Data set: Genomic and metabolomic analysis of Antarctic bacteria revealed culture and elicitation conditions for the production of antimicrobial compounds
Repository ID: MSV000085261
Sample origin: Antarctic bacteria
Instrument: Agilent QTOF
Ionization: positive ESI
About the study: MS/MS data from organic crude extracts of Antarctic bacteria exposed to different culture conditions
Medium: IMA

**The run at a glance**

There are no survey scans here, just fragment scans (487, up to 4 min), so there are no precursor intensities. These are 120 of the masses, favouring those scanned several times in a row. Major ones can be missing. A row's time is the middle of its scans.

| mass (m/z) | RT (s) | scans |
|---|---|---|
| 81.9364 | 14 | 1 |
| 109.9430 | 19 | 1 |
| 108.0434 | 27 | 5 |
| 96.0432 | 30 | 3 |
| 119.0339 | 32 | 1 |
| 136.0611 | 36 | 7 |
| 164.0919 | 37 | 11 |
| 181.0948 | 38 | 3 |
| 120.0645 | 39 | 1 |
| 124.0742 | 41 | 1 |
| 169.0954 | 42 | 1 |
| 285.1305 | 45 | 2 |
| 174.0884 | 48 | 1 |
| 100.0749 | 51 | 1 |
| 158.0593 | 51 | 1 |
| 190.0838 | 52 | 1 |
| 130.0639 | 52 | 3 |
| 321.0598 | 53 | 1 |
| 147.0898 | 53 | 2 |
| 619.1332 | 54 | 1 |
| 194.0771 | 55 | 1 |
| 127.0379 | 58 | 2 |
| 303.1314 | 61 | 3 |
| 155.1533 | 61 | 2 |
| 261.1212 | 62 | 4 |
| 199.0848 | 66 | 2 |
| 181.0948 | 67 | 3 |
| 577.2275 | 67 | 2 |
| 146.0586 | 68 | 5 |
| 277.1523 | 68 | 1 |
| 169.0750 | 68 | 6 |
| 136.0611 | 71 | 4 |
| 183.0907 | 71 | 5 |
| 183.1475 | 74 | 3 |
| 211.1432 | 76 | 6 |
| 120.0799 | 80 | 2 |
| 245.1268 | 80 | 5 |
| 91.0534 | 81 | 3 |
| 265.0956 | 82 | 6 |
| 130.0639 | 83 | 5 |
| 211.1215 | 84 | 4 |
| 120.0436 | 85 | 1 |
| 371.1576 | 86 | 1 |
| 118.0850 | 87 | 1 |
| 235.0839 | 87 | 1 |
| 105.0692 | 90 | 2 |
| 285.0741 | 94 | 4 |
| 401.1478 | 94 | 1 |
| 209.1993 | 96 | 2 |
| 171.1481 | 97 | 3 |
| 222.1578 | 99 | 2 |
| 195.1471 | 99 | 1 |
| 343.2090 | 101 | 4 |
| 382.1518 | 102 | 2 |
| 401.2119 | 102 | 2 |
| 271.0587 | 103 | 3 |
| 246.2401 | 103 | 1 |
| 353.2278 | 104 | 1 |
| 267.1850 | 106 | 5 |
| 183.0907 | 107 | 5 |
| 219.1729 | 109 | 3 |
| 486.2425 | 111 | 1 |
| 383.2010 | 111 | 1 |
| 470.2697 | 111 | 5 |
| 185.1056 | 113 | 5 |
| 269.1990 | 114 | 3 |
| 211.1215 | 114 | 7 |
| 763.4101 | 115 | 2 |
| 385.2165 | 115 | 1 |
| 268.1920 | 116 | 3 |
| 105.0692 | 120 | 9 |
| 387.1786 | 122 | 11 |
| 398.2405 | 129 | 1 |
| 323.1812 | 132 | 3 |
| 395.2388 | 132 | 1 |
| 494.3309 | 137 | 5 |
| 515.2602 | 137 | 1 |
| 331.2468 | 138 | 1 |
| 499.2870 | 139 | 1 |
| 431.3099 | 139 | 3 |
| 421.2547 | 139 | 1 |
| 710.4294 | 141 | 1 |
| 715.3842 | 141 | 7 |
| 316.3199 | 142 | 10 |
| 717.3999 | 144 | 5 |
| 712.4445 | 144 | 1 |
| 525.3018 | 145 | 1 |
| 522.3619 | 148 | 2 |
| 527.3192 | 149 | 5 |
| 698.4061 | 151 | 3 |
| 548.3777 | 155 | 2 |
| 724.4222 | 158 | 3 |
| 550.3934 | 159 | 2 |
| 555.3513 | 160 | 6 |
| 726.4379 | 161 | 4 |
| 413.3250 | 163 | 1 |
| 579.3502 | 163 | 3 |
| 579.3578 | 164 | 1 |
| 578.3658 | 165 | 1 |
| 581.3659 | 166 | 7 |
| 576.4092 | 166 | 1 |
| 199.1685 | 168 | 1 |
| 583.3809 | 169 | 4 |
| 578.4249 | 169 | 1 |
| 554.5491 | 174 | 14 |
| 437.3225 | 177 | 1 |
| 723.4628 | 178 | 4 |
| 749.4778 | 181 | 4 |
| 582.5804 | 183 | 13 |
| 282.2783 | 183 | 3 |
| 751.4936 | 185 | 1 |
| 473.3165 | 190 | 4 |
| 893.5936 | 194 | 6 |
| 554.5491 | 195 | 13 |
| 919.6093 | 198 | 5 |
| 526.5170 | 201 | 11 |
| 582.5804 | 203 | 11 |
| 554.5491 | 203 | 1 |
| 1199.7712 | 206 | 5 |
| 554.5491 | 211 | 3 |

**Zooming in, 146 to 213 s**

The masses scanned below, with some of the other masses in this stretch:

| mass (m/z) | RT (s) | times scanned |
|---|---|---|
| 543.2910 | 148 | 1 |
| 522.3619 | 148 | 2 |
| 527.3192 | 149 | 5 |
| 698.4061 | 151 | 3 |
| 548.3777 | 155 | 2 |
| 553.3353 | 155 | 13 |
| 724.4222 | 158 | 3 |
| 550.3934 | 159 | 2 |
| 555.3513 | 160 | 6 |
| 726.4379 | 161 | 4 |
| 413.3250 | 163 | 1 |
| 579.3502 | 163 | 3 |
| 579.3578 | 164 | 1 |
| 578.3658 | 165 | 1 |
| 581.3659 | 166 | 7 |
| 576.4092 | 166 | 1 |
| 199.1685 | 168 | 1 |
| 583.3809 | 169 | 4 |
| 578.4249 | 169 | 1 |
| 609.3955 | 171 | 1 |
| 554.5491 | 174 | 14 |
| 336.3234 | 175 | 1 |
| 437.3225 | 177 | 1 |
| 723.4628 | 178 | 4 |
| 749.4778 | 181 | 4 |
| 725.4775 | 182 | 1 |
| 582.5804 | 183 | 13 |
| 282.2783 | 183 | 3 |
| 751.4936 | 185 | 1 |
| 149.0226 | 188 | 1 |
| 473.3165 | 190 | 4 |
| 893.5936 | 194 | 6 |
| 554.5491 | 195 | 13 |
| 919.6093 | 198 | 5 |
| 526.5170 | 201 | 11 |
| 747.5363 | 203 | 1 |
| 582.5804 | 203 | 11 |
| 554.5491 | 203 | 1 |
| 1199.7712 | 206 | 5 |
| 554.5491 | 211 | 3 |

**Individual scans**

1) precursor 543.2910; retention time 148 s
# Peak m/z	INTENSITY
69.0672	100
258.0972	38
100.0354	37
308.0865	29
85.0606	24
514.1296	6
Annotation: Composition C26H48KO9+; not identified further. This ion alone may not settle the call. Much of the strong signal is not assigned to this ion.

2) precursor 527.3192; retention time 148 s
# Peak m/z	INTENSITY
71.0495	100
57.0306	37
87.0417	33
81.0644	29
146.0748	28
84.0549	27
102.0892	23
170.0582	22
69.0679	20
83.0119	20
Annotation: Composition C26H48NaO9+; not identified further. This ion alone may not settle the call.

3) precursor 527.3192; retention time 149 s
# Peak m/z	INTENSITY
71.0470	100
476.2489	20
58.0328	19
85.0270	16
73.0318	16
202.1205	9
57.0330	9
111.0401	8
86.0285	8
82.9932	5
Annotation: Composition C26H48NaO9+; not identified further. This ion alone may not settle the call.

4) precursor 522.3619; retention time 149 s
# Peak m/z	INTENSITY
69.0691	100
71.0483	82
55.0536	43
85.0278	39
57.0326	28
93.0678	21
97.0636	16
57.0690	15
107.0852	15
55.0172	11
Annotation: C26H52NO9+; most likely C26H48O9 as [M+NH4]+. No structure assigned.
Fragment ions:
55.0172 = C3H3O+
55.0536 = C4H7+
57.0326 = C3H5O+
57.0690 = C4H9+
69.0691 = C5H9+
71.0483 = C4H7O+
85.0278 = C4H5O2+
97.0636 = C6H9O+
107.0852 = C8H11+

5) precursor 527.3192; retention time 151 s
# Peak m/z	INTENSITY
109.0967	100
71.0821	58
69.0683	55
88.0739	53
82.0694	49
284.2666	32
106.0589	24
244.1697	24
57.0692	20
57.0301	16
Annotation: Comes out with scan 4, and the two masses fit one molecule, C26H48O9, as [M+NH4]+ there and [M+Na]+ here. The ion is then C26H48NaO9+.

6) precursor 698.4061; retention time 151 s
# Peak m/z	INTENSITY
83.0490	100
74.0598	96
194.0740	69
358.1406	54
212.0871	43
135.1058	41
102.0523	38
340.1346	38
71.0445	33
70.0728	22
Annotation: By mass alone: 74.0598 C3H8NO+.

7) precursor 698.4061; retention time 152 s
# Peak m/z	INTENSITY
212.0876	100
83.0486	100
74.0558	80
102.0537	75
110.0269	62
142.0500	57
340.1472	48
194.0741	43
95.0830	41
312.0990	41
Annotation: By mass alone: 102.0537 C4H8NO2+.

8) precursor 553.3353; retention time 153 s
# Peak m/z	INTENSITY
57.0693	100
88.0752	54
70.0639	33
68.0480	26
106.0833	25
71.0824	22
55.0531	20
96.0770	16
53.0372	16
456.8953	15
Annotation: By mass alone: 88.0752 C4H10NO+, 70.0639 C4H8N+, 57.0693 C4H9+, 55.0531 C4H7+.

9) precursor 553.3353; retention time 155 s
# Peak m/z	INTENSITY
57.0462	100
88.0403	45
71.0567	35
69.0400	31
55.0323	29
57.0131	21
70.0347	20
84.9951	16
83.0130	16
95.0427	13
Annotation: Best ion formula, uncertain: C28H50NaO9+. This ion alone may not settle the call. Much of the strong signal is not assigned to this ion.

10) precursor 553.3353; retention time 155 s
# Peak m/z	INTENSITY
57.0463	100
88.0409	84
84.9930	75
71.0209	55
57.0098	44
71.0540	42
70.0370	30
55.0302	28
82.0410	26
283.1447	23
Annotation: Best ion formula, uncertain: C28H50NaO9+. This ion alone may not settle the call. Much of the strong signal is not assigned to this ion.

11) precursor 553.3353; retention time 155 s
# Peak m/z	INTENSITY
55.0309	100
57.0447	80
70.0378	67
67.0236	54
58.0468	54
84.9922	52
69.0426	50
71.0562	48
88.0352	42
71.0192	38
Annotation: Best ion formula, uncertain: C28H50NaO9+. This ion alone may not settle the call. Much of the strong signal is not assigned to this ion.

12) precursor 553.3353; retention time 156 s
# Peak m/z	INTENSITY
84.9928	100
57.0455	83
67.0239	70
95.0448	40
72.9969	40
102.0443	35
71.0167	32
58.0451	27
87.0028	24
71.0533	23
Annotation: Best ion formula, uncertain: C28H50NaO9+. This ion alone may not settle the call. Much of the strong signal is not assigned to this ion.

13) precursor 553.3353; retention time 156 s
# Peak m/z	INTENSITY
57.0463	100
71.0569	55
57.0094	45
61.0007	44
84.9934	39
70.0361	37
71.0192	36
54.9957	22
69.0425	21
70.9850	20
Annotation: Best ion formula, uncertain: C28H50NaO9+. This ion alone may not settle the call. Much of the strong signal is not assigned to this ion.

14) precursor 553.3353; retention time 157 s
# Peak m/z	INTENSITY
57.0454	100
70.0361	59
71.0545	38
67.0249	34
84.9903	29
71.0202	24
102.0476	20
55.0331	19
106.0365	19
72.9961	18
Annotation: Best ion formula, uncertain: C28H50NaO9+. This ion alone may not settle the call. Much of the strong signal is not assigned to this ion.

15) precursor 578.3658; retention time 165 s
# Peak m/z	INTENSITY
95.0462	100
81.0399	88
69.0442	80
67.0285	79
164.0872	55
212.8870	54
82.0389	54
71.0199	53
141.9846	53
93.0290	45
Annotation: By mass alone: 69.0442 C3H5N2+, 67.0285 C3H3N2+.

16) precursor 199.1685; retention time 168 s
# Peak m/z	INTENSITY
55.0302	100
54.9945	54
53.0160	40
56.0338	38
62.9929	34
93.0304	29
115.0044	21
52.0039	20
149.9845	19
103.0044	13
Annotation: Best ion formula, uncertain: C12H23O2+. A better scan would help confirm this. Much of the strong signal is not assigned to this ion.

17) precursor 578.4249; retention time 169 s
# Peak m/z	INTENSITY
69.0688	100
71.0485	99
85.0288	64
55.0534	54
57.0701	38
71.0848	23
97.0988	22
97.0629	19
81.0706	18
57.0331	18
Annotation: Ranked ion formulas (unconfirmed): C30H60NO9+, score 0.59. Under C30H60NO9+: peaks explained: 97.0629 C6H9O+, 85.0288 C4H5O2+, 81.0706 C6H9+, 71.0848 C5H11+, 71.0485 C4H7O+, 69.0688 C5H9+, 57.0701 C4H9+, 57.0331 C3H5O+, 55.0534 C4H7+.

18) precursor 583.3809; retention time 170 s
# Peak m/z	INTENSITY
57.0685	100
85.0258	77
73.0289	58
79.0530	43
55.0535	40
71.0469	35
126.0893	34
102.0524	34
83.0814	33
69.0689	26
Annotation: By mass alone: 73.0289 C3H5O2+, 69.0689 C5H9+, 57.0685 C4H9+, 55.0535 C4H7+.

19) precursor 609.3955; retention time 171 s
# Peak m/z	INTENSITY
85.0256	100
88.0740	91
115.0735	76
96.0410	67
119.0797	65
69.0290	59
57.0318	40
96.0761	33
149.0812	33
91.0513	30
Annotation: By mass alone: 119.0797 C4H11N2O2+, 88.0740 C4H10NO+, 57.0318 C3H5O+.

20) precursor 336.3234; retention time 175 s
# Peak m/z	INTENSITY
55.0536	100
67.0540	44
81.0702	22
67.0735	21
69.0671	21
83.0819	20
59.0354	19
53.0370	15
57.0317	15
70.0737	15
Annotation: Tentatively the lipid FA 22:2 amide (C22H41NO, [M+H]+).
Fragment ions:
53.0370 = C4H5+
55.0536 = C4H7+
57.0317 = C3H5O+
67.0540 = C5H7+
81.0702 = C6H9+

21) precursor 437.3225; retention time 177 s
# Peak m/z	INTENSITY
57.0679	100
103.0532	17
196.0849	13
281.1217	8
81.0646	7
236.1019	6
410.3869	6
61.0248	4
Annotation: Composition C24H46NaO5+; not identified further. This ion alone may not settle the call. Much of the strong signal is not assigned to this ion.

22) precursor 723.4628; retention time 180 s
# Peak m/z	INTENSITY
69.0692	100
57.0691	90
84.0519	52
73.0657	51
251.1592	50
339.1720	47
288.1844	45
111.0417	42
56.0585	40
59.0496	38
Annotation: By mass alone: 73.0657 C4H9O+, 69.0692 C5H9+, 59.0496 C3H7O+, 57.0691 C4H9+.

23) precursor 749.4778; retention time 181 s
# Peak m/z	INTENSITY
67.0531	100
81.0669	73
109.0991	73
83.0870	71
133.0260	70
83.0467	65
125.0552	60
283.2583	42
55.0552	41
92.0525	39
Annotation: By mass alone: 55.0552 C4H7+.

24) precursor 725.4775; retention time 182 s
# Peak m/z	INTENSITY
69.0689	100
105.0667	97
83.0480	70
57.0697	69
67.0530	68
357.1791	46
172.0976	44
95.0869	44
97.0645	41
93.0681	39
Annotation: By mass alone: 69.0689 C5H9+, 57.0697 C4H9+.

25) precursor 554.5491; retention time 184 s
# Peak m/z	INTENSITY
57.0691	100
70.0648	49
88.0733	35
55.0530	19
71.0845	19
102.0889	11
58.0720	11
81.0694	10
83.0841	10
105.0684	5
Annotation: Best ion formula, uncertain: C35H72NO3+.
Fragment ions:
55.0530 = C4H7+
57.0691 = C4H9+
71.0845 = C5H11+
81.0694 = C6H9+
83.0841 = C6H11+
105.0684 = C8H9+

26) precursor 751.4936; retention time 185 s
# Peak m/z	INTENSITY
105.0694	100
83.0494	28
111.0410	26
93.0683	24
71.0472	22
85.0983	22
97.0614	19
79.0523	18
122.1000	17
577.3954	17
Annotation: Unassigned.

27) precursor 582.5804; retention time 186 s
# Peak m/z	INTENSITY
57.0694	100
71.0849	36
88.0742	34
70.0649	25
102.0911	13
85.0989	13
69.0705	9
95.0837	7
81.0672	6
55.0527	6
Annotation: Ranked ion formulas (unconfirmed): C37H76NO3+, score 0.82. The first would be C37H75NO3 as [M+H]+. Under C37H76NO3+: assigned product ions: 102.0911 C5H12NO+, 95.0837 C7H11+, 88.0742 C4H10NO+, 71.0849 C5H11+, 70.0649 C4H8N+, 69.0705 C5H9+, 57.0694 C4H9+, 55.0527 C4H7+.

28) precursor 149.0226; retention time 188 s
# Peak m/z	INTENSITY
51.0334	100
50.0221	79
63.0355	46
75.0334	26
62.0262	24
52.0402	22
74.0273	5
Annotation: Best ion formula, uncertain: C8H5O3+. Much of the strong signal is not assigned to this ion.

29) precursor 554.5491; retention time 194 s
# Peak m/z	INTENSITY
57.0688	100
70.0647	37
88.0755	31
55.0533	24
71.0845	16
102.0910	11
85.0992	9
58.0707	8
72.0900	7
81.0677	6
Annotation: Best ion formula, uncertain: C35H72NO3+.
Fragment ions:
55.0533 = C4H7+
57.0688 = C4H9+
71.0845 = C5H11+

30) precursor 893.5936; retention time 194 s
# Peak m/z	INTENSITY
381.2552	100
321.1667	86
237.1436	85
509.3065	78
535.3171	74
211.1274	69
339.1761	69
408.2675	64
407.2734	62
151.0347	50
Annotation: Unknown.

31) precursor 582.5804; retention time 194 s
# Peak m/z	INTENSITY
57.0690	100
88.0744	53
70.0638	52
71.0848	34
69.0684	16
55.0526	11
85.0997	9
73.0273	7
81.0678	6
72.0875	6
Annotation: Ranked ion formulas (unconfirmed): C37H76NO3+, score 0.77. The first would be C37H75NO3 as [M+H]+. Under C37H76NO3+: assigned product ions: 88.0744 C4H10NO+, 85.0997 C6H13+, 73.0273 C3H5O2+, 71.0848 C5H11+, 70.0638 C4H8N+, 69.0684 C5H9+, 57.0690 C4H9+, 55.0526 C4H7+.

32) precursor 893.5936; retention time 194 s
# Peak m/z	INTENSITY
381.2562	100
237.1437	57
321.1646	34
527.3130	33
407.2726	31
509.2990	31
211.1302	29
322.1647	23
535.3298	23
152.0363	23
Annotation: Unassigned.

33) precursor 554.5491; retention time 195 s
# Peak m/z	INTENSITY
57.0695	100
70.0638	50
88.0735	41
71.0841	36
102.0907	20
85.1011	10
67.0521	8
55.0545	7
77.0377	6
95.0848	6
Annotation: Best ion formula, uncertain: C35H72NO3+.
Fragment ions:
55.0545 = C4H7+
57.0695 = C4H9+
71.0841 = C5H11+
77.0377 = C6H5+
85.1011 = C6H13+
95.0848 = C7H11+

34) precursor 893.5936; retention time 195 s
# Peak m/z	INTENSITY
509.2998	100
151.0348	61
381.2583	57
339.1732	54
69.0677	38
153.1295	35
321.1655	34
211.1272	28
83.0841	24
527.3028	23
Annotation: By mass alone: 83.0841 C6H11+.

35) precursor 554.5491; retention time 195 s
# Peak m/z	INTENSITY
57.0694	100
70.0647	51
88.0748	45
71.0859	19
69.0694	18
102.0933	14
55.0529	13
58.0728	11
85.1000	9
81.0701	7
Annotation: Best ion formula, uncertain: C35H72NO3+.
Fragment ions:
55.0529 = C4H7+
57.0694 = C4H9+
69.0694 = C5H9+
71.0859 = C5H11+
81.0701 = C6H9+
85.1000 = C6H13+

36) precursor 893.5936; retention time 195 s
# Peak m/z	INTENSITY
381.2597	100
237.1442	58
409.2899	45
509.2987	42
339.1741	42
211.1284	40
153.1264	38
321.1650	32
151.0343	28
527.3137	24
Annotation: No annotation.

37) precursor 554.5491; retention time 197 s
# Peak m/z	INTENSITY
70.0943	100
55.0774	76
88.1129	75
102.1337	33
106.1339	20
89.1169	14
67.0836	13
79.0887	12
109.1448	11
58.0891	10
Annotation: Best ion formula, uncertain: C35H72NO3+. A better scan would help confirm this. Much of the strong signal is not assigned to this ion.

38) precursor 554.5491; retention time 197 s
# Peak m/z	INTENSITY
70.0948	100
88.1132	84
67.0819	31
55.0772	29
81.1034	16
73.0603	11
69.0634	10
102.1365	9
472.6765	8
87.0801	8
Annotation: Best ion formula, uncertain: C35H72NO3+. A better scan would help confirm this. Much of the strong signal is not assigned to this ion.

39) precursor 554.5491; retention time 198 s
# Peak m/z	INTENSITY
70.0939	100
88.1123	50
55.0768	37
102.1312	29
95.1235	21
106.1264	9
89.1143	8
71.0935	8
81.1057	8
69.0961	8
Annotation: Best ion formula, uncertain: C35H72NO3+. A better scan would help confirm this. Much of the strong signal is not assigned to this ion.

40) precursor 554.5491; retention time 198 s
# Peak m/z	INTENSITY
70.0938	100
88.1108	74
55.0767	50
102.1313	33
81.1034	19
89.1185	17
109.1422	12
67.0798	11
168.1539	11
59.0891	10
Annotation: Best ion formula, uncertain: C35H72NO3+. A better scan would help confirm this. Much of the strong signal is not assigned to this ion.

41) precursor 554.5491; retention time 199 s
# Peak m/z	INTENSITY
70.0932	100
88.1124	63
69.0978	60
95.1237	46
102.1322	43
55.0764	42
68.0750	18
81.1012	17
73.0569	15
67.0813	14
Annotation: Best ion formula, uncertain: C35H72NO3+. A better scan would help confirm this. Much of the strong signal is not assigned to this ion.

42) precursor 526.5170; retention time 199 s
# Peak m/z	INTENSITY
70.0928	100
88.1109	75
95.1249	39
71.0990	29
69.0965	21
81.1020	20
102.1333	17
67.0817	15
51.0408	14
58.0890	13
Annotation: Composition C33H68NO3+; not identified further. A better scan would help confirm this. Much of the strong signal is not assigned to this ion.

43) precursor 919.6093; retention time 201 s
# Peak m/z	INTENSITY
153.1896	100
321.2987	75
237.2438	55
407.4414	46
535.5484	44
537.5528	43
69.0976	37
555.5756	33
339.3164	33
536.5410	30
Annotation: No annotation.

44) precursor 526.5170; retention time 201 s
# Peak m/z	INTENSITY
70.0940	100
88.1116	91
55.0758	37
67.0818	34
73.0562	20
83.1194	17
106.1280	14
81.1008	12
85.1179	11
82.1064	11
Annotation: Best ion formula, uncertain: C33H68NO3+. A better scan would help confirm this. Much of the strong signal is not assigned to this ion.

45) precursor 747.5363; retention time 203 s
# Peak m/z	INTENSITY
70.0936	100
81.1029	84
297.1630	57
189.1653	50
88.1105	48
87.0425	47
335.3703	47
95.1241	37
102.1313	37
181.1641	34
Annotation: By mass alone: 88.1105 C5H14N+, 87.0425 C4H7O2+.

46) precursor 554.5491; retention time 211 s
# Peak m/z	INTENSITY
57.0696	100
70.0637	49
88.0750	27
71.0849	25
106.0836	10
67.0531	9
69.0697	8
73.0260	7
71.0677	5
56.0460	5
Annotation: Best ion formula, uncertain: C35H72NO3+.
Fragment ions:
57.0696 = C4H9+
67.0531 = C5H7+
69.0697 = C5H9+
71.0849 = C5H11+

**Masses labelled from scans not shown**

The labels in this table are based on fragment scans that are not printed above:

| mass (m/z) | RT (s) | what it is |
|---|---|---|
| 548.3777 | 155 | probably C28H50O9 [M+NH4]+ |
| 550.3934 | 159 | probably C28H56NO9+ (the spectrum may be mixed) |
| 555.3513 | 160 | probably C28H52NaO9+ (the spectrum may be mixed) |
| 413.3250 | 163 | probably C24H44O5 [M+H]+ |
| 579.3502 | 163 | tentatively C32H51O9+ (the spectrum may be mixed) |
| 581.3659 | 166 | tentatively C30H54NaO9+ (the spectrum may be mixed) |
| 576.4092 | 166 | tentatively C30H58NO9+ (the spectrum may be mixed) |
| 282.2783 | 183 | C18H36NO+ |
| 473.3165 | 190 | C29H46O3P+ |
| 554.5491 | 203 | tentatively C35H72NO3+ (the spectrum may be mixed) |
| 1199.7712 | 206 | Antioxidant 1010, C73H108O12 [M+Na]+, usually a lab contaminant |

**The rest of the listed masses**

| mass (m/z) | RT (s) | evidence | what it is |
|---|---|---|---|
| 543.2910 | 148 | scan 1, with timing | probably [M+K]+ of the molecule that gives 522.3619 (C26H48O9) |
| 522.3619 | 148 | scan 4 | probably C26H48O9 [M+NH4]+ |
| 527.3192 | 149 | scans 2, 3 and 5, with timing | probably [M+Na]+ of the molecule that gives 522.3619 (C26H48O9) |
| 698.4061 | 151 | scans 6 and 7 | not assigned |
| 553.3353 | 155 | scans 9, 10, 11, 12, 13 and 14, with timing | probably [M+Na]+ of the molecule that gives 548.3777 (C28H50O9) |
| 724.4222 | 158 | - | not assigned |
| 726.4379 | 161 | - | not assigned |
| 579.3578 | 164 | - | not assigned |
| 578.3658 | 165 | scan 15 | not assigned |
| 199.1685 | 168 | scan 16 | tentatively C12H23O2+ (the spectrum may be mixed) |
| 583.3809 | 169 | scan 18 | not assigned |
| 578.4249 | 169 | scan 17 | not assigned |
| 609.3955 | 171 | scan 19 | not assigned |
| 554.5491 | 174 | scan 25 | tentatively C35H72NO3+ |
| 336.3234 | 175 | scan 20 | tentatively FA 22:2 amide, C22H41NO [M+H]+, usually a lab contaminant |
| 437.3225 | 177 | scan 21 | probably C24H46NaO5+ (the spectrum may be mixed) |
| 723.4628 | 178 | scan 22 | not assigned |
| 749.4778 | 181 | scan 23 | not assigned |
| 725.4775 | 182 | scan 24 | not assigned |
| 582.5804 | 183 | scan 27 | not assigned |
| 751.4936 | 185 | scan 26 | not assigned |
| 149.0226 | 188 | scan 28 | tentatively C8H5O3+ (the spectrum may be mixed) |
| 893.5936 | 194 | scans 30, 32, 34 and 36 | not assigned |
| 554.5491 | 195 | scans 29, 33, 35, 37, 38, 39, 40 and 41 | tentatively C35H72NO3+ |
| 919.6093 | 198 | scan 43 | not assigned |
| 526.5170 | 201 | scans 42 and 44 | probably C33H68NO3+ (the spectrum may be mixed) |
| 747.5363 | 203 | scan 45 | not assigned |
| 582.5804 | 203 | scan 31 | not assigned |
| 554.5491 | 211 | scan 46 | tentatively C35H72NO3+ |

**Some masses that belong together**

- At 148 s, 3 masses probably come from one molecule, C26H48O9: 522.3619 [M+NH4]+, 527.3192 [M+Na]+ and 543.2910 [M+K]+.
- At 155 s, 2 masses probably come from one molecule, C28H50O9: 548.3777 [M+NH4]+ and 553.3353 [M+Na]+.